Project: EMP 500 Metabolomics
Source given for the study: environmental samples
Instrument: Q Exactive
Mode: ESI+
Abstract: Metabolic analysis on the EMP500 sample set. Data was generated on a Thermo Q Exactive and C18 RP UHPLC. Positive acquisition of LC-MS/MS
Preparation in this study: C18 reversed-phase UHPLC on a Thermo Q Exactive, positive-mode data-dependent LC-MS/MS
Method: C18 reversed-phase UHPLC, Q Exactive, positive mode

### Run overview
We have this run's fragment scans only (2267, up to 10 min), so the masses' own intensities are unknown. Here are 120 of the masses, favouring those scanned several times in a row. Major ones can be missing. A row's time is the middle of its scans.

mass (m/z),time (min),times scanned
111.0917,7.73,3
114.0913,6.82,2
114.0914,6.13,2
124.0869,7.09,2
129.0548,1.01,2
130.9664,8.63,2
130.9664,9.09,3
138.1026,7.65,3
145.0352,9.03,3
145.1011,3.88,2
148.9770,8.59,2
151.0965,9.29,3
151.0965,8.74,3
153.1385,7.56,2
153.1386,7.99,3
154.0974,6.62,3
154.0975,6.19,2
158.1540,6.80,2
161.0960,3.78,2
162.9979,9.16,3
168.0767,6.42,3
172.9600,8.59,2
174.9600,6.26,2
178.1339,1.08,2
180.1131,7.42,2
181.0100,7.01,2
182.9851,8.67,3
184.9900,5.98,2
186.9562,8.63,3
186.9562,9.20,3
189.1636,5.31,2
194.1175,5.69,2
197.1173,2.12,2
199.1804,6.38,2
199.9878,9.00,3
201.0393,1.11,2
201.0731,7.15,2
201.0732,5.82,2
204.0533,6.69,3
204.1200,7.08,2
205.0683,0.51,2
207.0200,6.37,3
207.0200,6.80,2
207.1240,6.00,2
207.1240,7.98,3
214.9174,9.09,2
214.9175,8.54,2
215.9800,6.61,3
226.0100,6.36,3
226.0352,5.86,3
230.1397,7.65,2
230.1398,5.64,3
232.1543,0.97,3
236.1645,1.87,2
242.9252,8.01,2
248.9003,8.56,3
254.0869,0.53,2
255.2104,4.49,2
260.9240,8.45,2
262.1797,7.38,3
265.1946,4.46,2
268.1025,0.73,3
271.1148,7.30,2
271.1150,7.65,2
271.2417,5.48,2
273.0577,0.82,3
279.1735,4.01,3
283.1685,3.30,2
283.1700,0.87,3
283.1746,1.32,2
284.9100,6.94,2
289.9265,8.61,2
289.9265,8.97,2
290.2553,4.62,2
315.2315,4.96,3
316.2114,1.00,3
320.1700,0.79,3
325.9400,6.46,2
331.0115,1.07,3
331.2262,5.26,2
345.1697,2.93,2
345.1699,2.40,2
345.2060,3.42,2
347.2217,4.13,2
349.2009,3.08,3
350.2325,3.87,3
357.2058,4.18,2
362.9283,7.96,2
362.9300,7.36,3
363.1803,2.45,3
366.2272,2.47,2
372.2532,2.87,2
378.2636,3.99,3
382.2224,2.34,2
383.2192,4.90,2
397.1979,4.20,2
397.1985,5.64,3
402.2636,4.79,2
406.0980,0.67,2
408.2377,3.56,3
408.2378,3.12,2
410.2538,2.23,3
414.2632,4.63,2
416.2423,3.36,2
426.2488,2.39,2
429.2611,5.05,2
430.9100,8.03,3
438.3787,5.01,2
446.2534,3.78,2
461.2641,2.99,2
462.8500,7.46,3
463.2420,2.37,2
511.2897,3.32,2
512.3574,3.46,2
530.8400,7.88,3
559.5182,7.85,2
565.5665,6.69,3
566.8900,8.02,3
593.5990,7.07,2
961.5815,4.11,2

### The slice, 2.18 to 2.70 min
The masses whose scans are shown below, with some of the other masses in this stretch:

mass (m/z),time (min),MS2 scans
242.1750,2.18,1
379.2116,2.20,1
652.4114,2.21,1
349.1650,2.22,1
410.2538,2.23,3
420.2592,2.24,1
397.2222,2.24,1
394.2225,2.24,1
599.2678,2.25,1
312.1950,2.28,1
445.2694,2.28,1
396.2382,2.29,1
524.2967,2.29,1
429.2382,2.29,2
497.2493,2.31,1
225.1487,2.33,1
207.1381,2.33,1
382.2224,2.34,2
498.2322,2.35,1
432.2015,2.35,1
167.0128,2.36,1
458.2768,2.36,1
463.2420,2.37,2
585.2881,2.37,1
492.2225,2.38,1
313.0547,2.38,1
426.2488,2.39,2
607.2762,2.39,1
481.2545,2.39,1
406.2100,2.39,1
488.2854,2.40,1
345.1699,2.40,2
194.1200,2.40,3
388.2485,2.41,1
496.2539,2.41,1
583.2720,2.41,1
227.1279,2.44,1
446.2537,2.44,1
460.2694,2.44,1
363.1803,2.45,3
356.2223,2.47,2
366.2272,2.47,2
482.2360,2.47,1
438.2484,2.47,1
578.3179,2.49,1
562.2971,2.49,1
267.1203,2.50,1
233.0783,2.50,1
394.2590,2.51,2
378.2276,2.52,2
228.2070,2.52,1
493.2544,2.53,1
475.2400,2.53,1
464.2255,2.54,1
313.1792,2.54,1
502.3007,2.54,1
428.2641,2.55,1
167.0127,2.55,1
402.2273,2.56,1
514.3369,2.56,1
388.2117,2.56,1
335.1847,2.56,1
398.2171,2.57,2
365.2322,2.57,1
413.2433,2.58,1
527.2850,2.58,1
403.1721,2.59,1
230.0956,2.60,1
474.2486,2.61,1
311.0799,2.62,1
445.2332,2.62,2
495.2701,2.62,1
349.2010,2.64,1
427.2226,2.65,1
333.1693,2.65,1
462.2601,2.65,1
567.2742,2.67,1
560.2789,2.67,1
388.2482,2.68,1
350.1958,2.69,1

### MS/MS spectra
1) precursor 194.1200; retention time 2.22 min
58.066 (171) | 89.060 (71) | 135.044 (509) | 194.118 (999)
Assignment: C11H16NO2+; most likely C11H15NO2 as [M+H]+. No structure assigned. Estimated probability 0.84.
Peak formulas, by exact mass: 194.118: precursor | 135.044: C8H7O2+ (loss of C3H9N) | 58.066: C3H8N+ (loss of C8H8O2)
Possible structures for C11H15NO2 [M+H]+ (probability): Butyl 4-aminobenzoate, CCCCOC(=O)c1ccc(N)cc1: 0.20 | pentyl pyridine-4-carboxylate, CCCCCOC(=O)c1ccncc1: 0.04 | other: 0.76

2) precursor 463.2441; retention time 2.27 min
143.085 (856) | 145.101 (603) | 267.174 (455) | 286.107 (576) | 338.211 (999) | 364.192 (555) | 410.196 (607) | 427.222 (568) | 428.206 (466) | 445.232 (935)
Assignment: Ion formula probably C24H35N2O7+. Estimated probability 0.90.
Peak formulas, by exact mass: 445.232: C24H33N2O6+ (loss of H2O) | 428.206: C24H30NO6+ (loss of H2O + NH3) | 427.222: C24H31N2O5+ (loss of 2 H2O) | 410.196: C24H28NO5+ (loss of 2 H2O + NH3) | 364.192: C23H26NO3+ | 338.211: C22H28NO2+ (loss of C2H7NO5) | 286.107: C16H16NO4+ (loss of C8H19NO3) | 267.174: C19H23O+ (loss of C5H12N2O6) | 145.101: C11H13+ | 143.085: C11H11+

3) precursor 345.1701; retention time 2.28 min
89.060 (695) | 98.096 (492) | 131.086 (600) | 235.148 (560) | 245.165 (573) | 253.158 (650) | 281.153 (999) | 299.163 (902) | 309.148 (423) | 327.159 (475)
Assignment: C20H25O5+; most likely C20H24O5 as [M+H]+. No structure assigned. Estimated probability 0.84.
Peak formulas, by exact mass: 327.159: C20H23O4+ (loss of H2O) | 309.148: C20H21O3+ (loss of 2 H2O) | 299.163: C19H23O3+ (loss of CH2O2) | 281.153: C19H21O2+ (loss of CH2O2 + H2O) | 253.158: C18H21O+ (loss of C2H4O4) | 235.148: C18H19+ (loss of C2H6O5) | 131.086: C10H11+
Possible structures for C20H24O5 [M+H]+ (probability): CC1=CC2CC3(CCC45C(=O)OC(CC4C)C4CC1C3(O)C45)C(=O)O2: 0.21 | CC1=CC2CC3(CCC45C(=O)OC(CC4C)C4C(O)C1C3C45)C(=O)O2: 0.13 | CC1CC2OC(=O)C13CCC14CC(C=C(CO)C5CC2C3C51)OC4=O: 0.07 | other: 0.59

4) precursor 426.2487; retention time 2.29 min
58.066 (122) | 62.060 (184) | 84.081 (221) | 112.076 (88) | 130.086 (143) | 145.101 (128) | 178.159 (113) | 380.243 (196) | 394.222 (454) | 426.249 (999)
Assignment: Ion formula probably C22H36NO7+. Estimated probability 0.82.
Peak formulas, by exact mass: 426.249: precursor | 394.222: C21H32NO6+ (loss of CH4O) | 380.243: C21H34NO5+ (loss of CH2O2) | 178.159: C12H20N+ | 145.101: C11H13+ | 130.086: C6H12NO2+ | 112.076: C6H10NO+ | 84.081: C5H10N+ | 62.060: C2H8NO+ | 58.066: C3H8N+

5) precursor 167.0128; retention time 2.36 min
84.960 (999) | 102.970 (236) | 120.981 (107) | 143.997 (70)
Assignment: Likely inorganic or metal-containing ion. Estimated probability 0.80.

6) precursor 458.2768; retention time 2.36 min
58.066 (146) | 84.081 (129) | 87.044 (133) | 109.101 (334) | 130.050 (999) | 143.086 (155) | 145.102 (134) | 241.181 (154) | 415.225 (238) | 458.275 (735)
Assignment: Fragments with one fitting formula: 145.102 C11H13+, 143.086 C11H11+, 130.050 C5H8NO3+, 109.101 C8H13+, 87.044 C4H7O2+, 84.081 C5H10N+, 58.066 C3H8N+.

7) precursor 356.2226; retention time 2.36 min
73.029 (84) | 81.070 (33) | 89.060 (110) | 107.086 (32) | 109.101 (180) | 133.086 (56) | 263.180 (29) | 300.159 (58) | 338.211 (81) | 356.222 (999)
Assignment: Ion formula probably C22H30NO3+. Estimated probability 0.90.
Peak formulas, by exact mass: 356.222: precursor | 338.211: C22H28NO2+ (loss of H2O) | 300.159: C18H22NO3+ (loss of C4H8) | 263.180: C20H23+ (loss of C2H7NO3) | 109.101: C8H13+ | 107.086: C8H11+ | 81.070: C6H9+ | 73.029: C3H5O2+

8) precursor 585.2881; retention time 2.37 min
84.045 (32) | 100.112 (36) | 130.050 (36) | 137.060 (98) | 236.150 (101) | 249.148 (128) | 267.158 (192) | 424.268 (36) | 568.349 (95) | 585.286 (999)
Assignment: Fragments with one fitting formula: 130.050 C5H8NO3+, 100.112 C6H14N+, 84.045 C4H6NO+. Commonly read as 84.045 (glutamate or glutamine fragment), though other structures fit.

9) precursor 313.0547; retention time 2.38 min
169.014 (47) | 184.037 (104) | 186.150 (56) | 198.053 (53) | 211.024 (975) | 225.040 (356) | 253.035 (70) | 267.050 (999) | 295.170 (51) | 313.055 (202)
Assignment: Ion formula probably C13H13O9+. Estimated probability 0.76.
Peak formulas, by exact mass: 313.055: precursor | 267.050: C12H11O7+ (loss of CH2O2) | 253.035: C11H9O7+ (loss of C2H4O2) | 225.040: C10H9O6+ (loss of C3H4O3) | 211.024: C9H7O6+ (loss of C4H6O3) | 184.037: C8H8O5+• | 169.014: C7H5O5+ (loss of C6H8O4)

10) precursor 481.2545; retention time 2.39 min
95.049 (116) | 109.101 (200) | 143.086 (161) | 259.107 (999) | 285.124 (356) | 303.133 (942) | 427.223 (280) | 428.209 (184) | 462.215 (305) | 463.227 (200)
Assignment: Losses from the precursor: 3 H2O to 427.223. Fragments with one fitting formula: 143.086 C11H11+, 109.101 C8H13+.

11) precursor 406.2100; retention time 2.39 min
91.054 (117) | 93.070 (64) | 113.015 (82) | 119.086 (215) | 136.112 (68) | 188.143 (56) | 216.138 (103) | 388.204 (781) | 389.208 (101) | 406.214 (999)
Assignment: Fragments with one fitting formula: 136.112 C9H14N+, 119.086 C9H11+, 93.070 C7H9+, 91.054 C7H7+.

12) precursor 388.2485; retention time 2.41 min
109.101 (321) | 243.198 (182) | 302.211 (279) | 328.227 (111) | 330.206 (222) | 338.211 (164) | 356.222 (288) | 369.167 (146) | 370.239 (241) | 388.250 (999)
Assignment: Ion formula probably C23H34NO4+. Estimated probability 0.84.
Peak formulas, by exact mass: 388.250: precursor | 370.239: C23H32NO3+ (loss of H2O) | 356.222: C22H30NO3+ (loss of CH4O) | 338.211: C22H28NO2+ | 330.206: C20H28NO3+ (loss of C3H6O) | 328.227: C21H30NO2+ (loss of C2H4O2) | 302.211: C19H28NO2+ (loss of C4H6O2) | 243.198: C17H25N+• | 109.101: C8H13+

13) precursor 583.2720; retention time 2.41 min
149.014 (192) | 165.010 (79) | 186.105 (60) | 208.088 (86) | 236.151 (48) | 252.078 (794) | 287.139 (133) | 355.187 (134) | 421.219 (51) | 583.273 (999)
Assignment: Ion formula probably C27H44NaO12+. A better scan would help confirm this. Estimated probability 0.68.
Peak formulas, by exact mass: 583.273: precursor | 421.219: C21H34NaO7+ (loss of C6H10O5) | 355.187: C20H28NaO4+ | 252.078: C16H12O3+• | 208.088: C15H12O+•

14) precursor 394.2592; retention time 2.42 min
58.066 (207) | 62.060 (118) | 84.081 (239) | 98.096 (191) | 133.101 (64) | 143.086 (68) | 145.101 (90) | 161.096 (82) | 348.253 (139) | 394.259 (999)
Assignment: C22H36NO5+; most likely C22H35NO5 as [M+H]+. No structure assigned. Estimated probability 0.82.
Peak formulas, by exact mass: 394.259: precursor | 348.253: C21H34NO3+ (loss of CH2O2) | 161.096: C11H13O+ | 145.101: C11H13+ | 143.086: C11H11+ | 133.101: C10H13+ | 98.096: C6H12N+ | 84.081: C5H10N+ | 62.060: C2H8NO+ | 58.066: C3H8N+

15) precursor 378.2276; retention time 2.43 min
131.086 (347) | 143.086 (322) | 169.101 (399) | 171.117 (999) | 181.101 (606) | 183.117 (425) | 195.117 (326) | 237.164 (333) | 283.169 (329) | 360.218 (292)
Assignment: Ion formula C21H32NO5+; adduct and structure open. Estimated probability 0.99.
Peak formulas, by exact mass: 360.218: C21H30NO4+ (loss of H2O) | 283.169: C19H23O2+ | 237.164: C18H21+ | 195.117: C15H15+ | 183.117: C14H15+ (loss of C7H17NO5) | 181.101: C14H13+ | 171.117: C13H15+ | 169.101: C13H13+ | 143.086: C11H11+ | 131.086: C10H11+

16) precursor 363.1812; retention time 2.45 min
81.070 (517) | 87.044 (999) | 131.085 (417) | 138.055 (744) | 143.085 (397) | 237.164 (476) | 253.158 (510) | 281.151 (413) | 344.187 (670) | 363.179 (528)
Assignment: C20H27O6+; most likely C20H26O6 as [M+H]+. No structure assigned. Estimated probability 0.82.
Peak formulas, by exact mass: 363.179: precursor | 253.158: C18H21O+ (loss of C2H6O5) | 237.164: C18H21+ (loss of C2H6O6) | 143.085: C11H11+ | 131.085: C10H11+ | 87.044: C4H7O2+ | 81.070: C6H9+
Possible structures for C20H26O6 [M+H]+ (probability): Enmein, C=C1C(=O)C23CC1CCC2C12COC(O)C1C(C)(C)C(O)CC2OC3=O: 0.25 | Nodosin, C=C1C(=O)C23CC1CC(O)C2C12COC(O)C1C(C)(C)CCC2OC3=O: 0.08 | other: 0.67

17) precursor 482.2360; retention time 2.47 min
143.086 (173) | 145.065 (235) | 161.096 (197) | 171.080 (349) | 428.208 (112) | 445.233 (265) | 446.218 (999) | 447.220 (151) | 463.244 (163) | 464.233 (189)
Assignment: Losses from the precursor: 2 H2O to 446.218. Fragments with one fitting formula: 143.086 C11H11+. Tentative formulas, best first: C22H37NNaO9+, score 0.13.

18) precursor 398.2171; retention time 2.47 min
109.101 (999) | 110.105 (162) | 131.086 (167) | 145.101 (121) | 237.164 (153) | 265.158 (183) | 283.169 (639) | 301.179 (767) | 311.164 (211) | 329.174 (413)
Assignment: C20H32NO7+; most likely C20H28O7 as [M+NH4]+. No structure assigned. Estimated probability 0.99.
Peak formulas, by exact mass: 301.179: C19H25O3+ | 283.169: C19H23O2+ | 265.158: C19H21O+ | 237.164: C18H21+ | 145.101: C11H13+ | 131.086: C10H11+ | 109.101: C8H13+

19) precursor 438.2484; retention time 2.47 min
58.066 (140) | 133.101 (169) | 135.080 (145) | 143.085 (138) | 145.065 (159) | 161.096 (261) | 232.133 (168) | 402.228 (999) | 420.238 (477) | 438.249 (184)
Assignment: Ion formula probably C23H36NO7+. Estimated probability 0.86.
Peak formulas, by exact mass: 438.249: precursor | 420.238: C23H34NO6+ (loss of H2O) | 402.228: C23H32NO5+ (loss of 2 H2O) | 232.133: C14H18NO2+ | 161.096: C11H13O+ | 145.065: C10H9O+ | 143.085: C11H11+ | 135.080: C9H11O+ | 133.101: C10H13+ | 58.066: C3H8N+

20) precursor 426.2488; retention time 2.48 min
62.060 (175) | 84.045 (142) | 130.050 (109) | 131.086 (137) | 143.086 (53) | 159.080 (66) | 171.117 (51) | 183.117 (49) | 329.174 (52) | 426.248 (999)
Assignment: Ion formula probably C22H36NO7+. Estimated probability 0.59.
Peak formulas, by exact mass: 426.248: precursor | 329.174: C20H25O4+ | 183.117: C14H15+ | 171.117: C13H15+ | 159.080: C11H11O+ | 143.086: C11H11+ | 131.086: C10H11+ | 130.050: C5H8NO3+ | 84.045: C4H6NO+ | 62.060: C2H8NO+

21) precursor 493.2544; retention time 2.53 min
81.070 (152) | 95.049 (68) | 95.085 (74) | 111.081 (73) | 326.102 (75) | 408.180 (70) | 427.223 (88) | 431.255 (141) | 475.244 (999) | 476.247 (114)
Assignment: Ion formula probably C25H37N2O8+. Estimated probability 0.63.
Peak formulas, by exact mass: 475.244: C25H35N2O7+ (loss of H2O) | 431.255: C24H35N2O5+ (loss of CH2O3) | 427.223: C24H31N2O5+ | 408.180: C24H26NO5+ | 111.081: C7H11O+ | 95.085: C7H11+ | 95.049: C6H7O+ | 81.070: C6H9+

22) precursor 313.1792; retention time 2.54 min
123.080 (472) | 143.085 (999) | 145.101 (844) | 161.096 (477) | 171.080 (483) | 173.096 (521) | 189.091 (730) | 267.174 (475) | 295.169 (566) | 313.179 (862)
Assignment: Ion formula C20H25O3+; adduct and structure open. Estimated probability 1.00.
Peak formulas, by exact mass: 313.179: precursor | 295.169: C20H23O2+ (loss of H2O) | 267.174: C19H23O+ (loss of CH2O2) | 189.091: C12H13O2+ (loss of C8H12O) | 173.096: C12H13O+ (loss of C8H12O2) | 171.080: C12H11O+ (loss of C8H14O2) | 161.096: C11H13O+ (loss of C9H12O2) | 145.101: C11H13+ (loss of C9H12O3) | 143.085: C11H11+ (loss of C9H14O3) | 123.080: C8H11O+ (loss of C12H14O2)

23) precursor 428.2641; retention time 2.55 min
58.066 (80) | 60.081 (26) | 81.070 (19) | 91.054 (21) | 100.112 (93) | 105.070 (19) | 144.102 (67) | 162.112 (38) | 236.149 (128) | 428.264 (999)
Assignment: Ion formula probably C22H38NO7+. Estimated probability 0.67.
Peak formulas, by exact mass: 428.264: precursor | 236.149: C10H22NO5+ (loss of C12H16O2) | 162.112: C7H16NO3+ | 144.102: C7H14NO2+ | 105.070: C8H9+ | 100.112: C6H14N+ | 91.054: C7H7+ | 81.070: C6H9+ | 60.081: C3H10N+ | 58.066: C3H8N+

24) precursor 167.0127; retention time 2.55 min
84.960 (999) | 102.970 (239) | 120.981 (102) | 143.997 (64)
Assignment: Reads as calcium adduct ion (CaC5H7N2O2+). Estimated probability 0.89.

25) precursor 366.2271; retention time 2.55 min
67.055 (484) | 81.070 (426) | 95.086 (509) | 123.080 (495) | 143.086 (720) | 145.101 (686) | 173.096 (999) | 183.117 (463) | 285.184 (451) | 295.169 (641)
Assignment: C20H32NO5+; most likely C20H28O5 as [M+NH4]+. No structure assigned. Estimated probability 0.99.
Peak formulas, by exact mass: 295.169: C20H23O2+ | 285.184: C19H25O2+ | 183.117: C14H15+ | 173.096: C12H13O+ (loss of C8H19NO4) | 145.101: C11H13+ | 143.086: C11H11+ | 123.080: C8H11O+ | 95.086: C7H11+ | 81.070: C6H9+ | 67.055: C5H7+

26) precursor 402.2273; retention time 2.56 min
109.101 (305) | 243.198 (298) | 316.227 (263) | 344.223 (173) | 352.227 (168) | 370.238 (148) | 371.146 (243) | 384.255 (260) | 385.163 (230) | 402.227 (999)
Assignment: Losses from the precursor: C3H2O3 to 316.227. Tentative formulas, best first: C23H32NO5+, score 0.67. Top candidate: [M+H]+ of C23H31NO5. Assuming C23H32NO5+: assigned product ions: 344.223 C21H30NO3+, 316.227 C20H30NO2+, 109.101 C8H13+.

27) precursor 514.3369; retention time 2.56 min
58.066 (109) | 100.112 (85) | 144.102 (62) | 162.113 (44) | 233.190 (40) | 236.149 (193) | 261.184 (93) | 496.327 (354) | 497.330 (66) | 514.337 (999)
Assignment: Ion formula probably C27H48NO8+. Estimated probability 0.67.
Peak formulas, by exact mass: 514.337: precursor | 496.327: C27H46NO7+ (loss of H2O) | 261.184: C17H25O2+ | 236.149: C10H22NO5+ | 233.190: C16H25O+ | 162.113: C7H16NO3+ | 144.102: C7H14NO2+ | 100.112: C6H14N+ | 58.066: C3H8N+

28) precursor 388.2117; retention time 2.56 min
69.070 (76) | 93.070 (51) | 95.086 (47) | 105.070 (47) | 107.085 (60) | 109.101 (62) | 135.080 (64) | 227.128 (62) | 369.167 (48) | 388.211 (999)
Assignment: Ion formula C22H30NO5+; adduct and structure open. Estimated probability 0.94.
Peak formulas, by exact mass: 388.211: precursor | 227.128: C12H19O4+ (loss of C10H11NO) | 135.080: C9H11O+ | 109.101: C8H13+ | 107.085: C8H11+ | 105.070: C8H9+ | 95.086: C7H11+ | 93.070: C7H9+ | 69.070: C5H9+

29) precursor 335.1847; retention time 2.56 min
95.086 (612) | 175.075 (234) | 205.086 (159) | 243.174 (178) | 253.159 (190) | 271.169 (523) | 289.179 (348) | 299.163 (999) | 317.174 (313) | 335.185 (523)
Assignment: Ion formula C19H27O5+; adduct and structure open. Estimated probability 0.99.
Peak formulas, by exact mass: 335.185: precursor | 317.174: C19H25O4+ (loss of H2O) | 299.163: C19H23O3+ (loss of 2 H2O) | 289.179: C18H25O3+ (loss of CH2O2) | 271.169: C18H23O2+ (loss of CH2O2 + H2O) | 253.159: C18H21O+ | 243.174: C17H23O+ (loss of C2H4O4) | 205.086: C12H13O3+ (loss of C7H14O2) | 175.075: C11H11O2+ (loss of C8H16O3) | 95.086: C7H11+

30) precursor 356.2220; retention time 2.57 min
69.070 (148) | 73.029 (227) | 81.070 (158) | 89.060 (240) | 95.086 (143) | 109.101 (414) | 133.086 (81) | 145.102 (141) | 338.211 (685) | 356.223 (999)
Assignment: Ion formula C22H30NO3+; adduct and structure open. Estimated probability 0.95.
Peak formulas, by exact mass: 356.223: precursor | 338.211: C22H28NO2+ (loss of H2O) | 145.102: C11H13+ | 109.101: C8H13+ | 95.086: C7H11+ | 81.070: C6H9+ | 73.029: C3H5O2+ | 69.070: C5H9+

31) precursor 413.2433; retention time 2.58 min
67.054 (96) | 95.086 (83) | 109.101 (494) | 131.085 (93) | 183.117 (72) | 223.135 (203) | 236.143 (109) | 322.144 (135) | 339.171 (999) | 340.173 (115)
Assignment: C24H33N2O4+; most likely C24H32N2O4 as [M+H]+. No structure assigned. Estimated probability 0.89.
Peak formulas, by exact mass: 339.171: C20H23N2O3+ (loss of C4H10O) | 236.143: C17H18N+ (loss of C7H15NO4) | 223.135: C16H17N+• | 183.117: C14H15+ | 131.085: C10H11+ | 109.101: C8H13+ | 95.086: C7H11+ | 67.054: C5H7+

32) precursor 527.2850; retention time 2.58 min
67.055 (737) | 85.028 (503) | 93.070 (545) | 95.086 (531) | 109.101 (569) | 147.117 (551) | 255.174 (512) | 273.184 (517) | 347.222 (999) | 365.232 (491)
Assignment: Ion formula C27H43O10+; adduct and structure open. Estimated probability 0.99.
Peak formulas, by exact mass: 365.232: C21H33O5+ (loss of C6H10O5) | 347.222: C21H31O4+ (loss of C6H12O6) | 273.184: C18H25O2+ | 255.174: C18H23O+ | 147.117: C11H15+ | 109.101: C8H13+ | 95.086: C7H11+ | 93.070: C7H9+ | 85.028: C4H5O2+ | 67.055: C5H7+

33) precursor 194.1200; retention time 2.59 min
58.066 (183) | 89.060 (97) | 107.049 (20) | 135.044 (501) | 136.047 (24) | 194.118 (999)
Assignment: C11H16NO2+; most likely C11H15NO2 as [M+H]+. No structure assigned. Estimated probability 0.84.
Peak formulas, by exact mass: 194.118: precursor | 135.044: C8H7O2+ (loss of C3H9N) | 107.049: C7H7O+ (loss of C4H9NO) | 58.066: C3H8N+ (loss of C8H8O2)
Possible structures for C11H15NO2 [M+H]+ (probability): Butyl 4-aminobenzoate, CCCCOC(=O)c1ccc(N)cc1: 0.20 | pentyl pyridine-4-carboxylate, CCCCCOC(=O)c1ccncc1: 0.04 | other: 0.76

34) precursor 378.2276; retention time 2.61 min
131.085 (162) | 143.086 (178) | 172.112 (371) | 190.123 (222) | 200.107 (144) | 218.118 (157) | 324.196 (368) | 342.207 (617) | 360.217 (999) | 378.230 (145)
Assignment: C21H32NO5+; most likely C21H31NO5 as [M+H]+. No structure assigned. Estimated probability 0.92.
Peak formulas, by exact mass: 378.230: precursor | 360.217: C21H30NO4+ (loss of H2O) | 342.207: C21H28NO3+ (loss of 2 H2O) | 324.196: C21H26NO2+ (loss of 3 H2O) | 218.118: C13H16NO2+ (loss of C8H16O3) | 200.107: C13H14NO+ (loss of C8H18O4) | 190.123: C12H16NO+ (loss of C9H16O4) | 172.112: C12H14N+ | 143.086: C11H11+ | 131.085: C10H11+
Possible structures for C21H31NO5 [M+H]+ (probability): CC(=NO)C1CCC2(O)C3=CC(=O)C4CC(O)C(O)CC4(C)C3CCC12C: 0.16 | CC(=O)C1CCC2(O)C3=CC(=NO)C4CC(O)C(O)CC4(C)C3CCC12C: 0.05 | other: 0.79

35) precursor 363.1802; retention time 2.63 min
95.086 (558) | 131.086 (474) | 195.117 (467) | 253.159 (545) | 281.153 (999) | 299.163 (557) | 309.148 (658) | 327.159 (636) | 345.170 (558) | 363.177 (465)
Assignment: C20H27O6+; most likely C20H26O6 as [M+H]+. No structure assigned. Estimated probability 0.84.
Peak formulas, by exact mass: 363.177: precursor | 345.170: C20H25O5+ (loss of H2O) | 327.159: C20H23O4+ (loss of 2 H2O) | 309.148: C20H21O3+ (loss of 3 H2O) | 299.163: C19H23O3+ (loss of CH2O2 + H2O) | 281.153: C19H21O2+ | 253.159: C18H21O+ (loss of C2H6O5) | 195.117: C15H15+ (loss of C5H12O6) | 131.086: C10H11+ | 95.086: C7H11+
Possible structures for C20H26O6 [M+H]+ (probability): Nodosin, C=C1C(=O)C23CC1CC(O)C2C12COC(O)C1C(C)(C)CCC2OC3=O: 0.07 | CC1CC(O)C2(CO)C(CO)=CCCC2C12CC(c1ccoc1)OC2=O: 0.05 | other: 0.88

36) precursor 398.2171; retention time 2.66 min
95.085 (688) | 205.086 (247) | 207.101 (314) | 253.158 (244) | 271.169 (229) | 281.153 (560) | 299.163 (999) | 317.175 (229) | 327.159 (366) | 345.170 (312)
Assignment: C20H32NO7+; most likely C20H28O7 as [M+NH4]+. No structure assigned. Estimated probability 0.99.
Peak formulas, by exact mass: 345.170: C20H25O5+ (loss of 2 H2O + NH3) | 327.159: C20H23O4+ | 317.175: C19H25O4+ | 299.163: C19H23O3+ | 281.153: C19H21O2+ | 271.169: C18H23O2+ | 253.158: C18H21O+ | 207.101: C12H15O3+ (loss of C8H17NO4) | 205.086: C12H13O3+ (loss of C8H19NO4) | 95.085: C7H11+

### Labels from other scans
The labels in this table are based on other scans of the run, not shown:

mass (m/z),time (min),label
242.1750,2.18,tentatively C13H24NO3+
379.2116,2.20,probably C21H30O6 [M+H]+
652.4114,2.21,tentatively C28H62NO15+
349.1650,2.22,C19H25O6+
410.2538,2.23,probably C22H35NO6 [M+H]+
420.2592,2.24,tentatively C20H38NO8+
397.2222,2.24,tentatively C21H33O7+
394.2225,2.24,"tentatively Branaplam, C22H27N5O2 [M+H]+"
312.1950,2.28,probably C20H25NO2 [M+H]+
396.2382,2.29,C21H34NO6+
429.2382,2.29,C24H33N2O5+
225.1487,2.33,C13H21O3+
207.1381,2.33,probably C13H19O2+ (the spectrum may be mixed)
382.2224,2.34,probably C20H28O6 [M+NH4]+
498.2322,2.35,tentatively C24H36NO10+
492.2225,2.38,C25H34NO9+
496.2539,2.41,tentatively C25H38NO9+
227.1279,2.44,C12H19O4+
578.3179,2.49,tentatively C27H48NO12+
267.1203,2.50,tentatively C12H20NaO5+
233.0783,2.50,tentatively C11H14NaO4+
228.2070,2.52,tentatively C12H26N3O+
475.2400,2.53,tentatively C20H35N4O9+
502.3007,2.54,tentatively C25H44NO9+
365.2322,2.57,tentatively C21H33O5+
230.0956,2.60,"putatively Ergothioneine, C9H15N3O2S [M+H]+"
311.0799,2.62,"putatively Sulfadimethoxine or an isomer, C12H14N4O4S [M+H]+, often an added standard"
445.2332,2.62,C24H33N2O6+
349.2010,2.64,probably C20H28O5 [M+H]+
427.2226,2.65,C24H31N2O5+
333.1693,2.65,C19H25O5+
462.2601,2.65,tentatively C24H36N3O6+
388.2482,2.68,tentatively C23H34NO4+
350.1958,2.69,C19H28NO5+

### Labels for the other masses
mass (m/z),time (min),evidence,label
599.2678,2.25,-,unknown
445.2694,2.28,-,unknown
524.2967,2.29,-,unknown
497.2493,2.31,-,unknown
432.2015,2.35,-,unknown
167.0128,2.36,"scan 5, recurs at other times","probably an inorganic or metal-containing ion (perhaps background, or a peak's tail)"
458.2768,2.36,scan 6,unknown
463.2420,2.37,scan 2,tentatively C24H35N2O7+
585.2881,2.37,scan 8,unknown
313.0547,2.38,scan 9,tentatively C13H13O9+
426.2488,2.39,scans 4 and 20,tentatively C22H36NO7+
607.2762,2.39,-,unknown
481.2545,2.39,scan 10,unknown
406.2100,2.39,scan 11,unknown
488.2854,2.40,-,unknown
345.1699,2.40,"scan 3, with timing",probably [M+H-H2O]+ of the molecule that gives 363.1803 (C20H26O6)
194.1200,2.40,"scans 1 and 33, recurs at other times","probably C11H15NO2 [M+H]+ (perhaps background, or a peak's tail)"
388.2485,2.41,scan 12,tentatively C23H34NO4+
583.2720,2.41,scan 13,tentatively C27H44NaO12+
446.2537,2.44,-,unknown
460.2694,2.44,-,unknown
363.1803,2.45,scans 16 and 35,probably C20H26O6 [M+H]+
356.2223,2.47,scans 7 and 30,tentatively C22H30NO3+
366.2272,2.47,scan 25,probably C20H28O5 [M+NH4]+
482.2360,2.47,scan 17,unknown
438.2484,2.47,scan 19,tentatively C23H36NO7+
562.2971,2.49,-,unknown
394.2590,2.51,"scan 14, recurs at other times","probably C22H35NO5 [M+H]+ (perhaps background, or a peak's tail)"
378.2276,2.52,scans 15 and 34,probably C21H31NO5 [M+H]+
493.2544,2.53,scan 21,tentatively C25H37N2O8+
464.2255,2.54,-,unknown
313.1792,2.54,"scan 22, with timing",probably [M+H-2H2O]+ of the molecule that gives 366.2272 (C20H28O5)
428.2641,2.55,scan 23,tentatively C22H38NO7+
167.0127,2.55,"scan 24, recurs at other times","probably a calcium adduct ion (perhaps background, or a peak's tail)"
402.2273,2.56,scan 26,unknown
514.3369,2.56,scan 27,tentatively C27H48NO8+
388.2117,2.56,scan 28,C22H30NO5+
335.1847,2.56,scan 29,C19H27O5+
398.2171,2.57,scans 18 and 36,probably C20H28O7 [M+NH4]+
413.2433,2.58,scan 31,probably C24H32N2O4 [M+H]+
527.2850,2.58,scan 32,C27H43O10+
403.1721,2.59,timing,probably [M+Na]+ of the molecule that gives 398.2171 (C20H28O7)
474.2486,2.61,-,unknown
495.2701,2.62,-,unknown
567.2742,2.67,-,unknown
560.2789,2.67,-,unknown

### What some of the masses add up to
- At 2.45 min, 2 masses probably come from one molecule, C20H26O6: 363.1803 [M+H]+ and 345.1699 [M+H-H2O]+.
- At 2.47 min, 2 masses probably come from one molecule, C20H28O5: 366.2272 [M+NH4]+ and 313.1792 [M+H-2H2O]+.
- At 2.57 min, 2 masses probably come from one molecule, C20H28O7: 398.2171 [M+NH4]+ and 403.1721 [M+Na]+.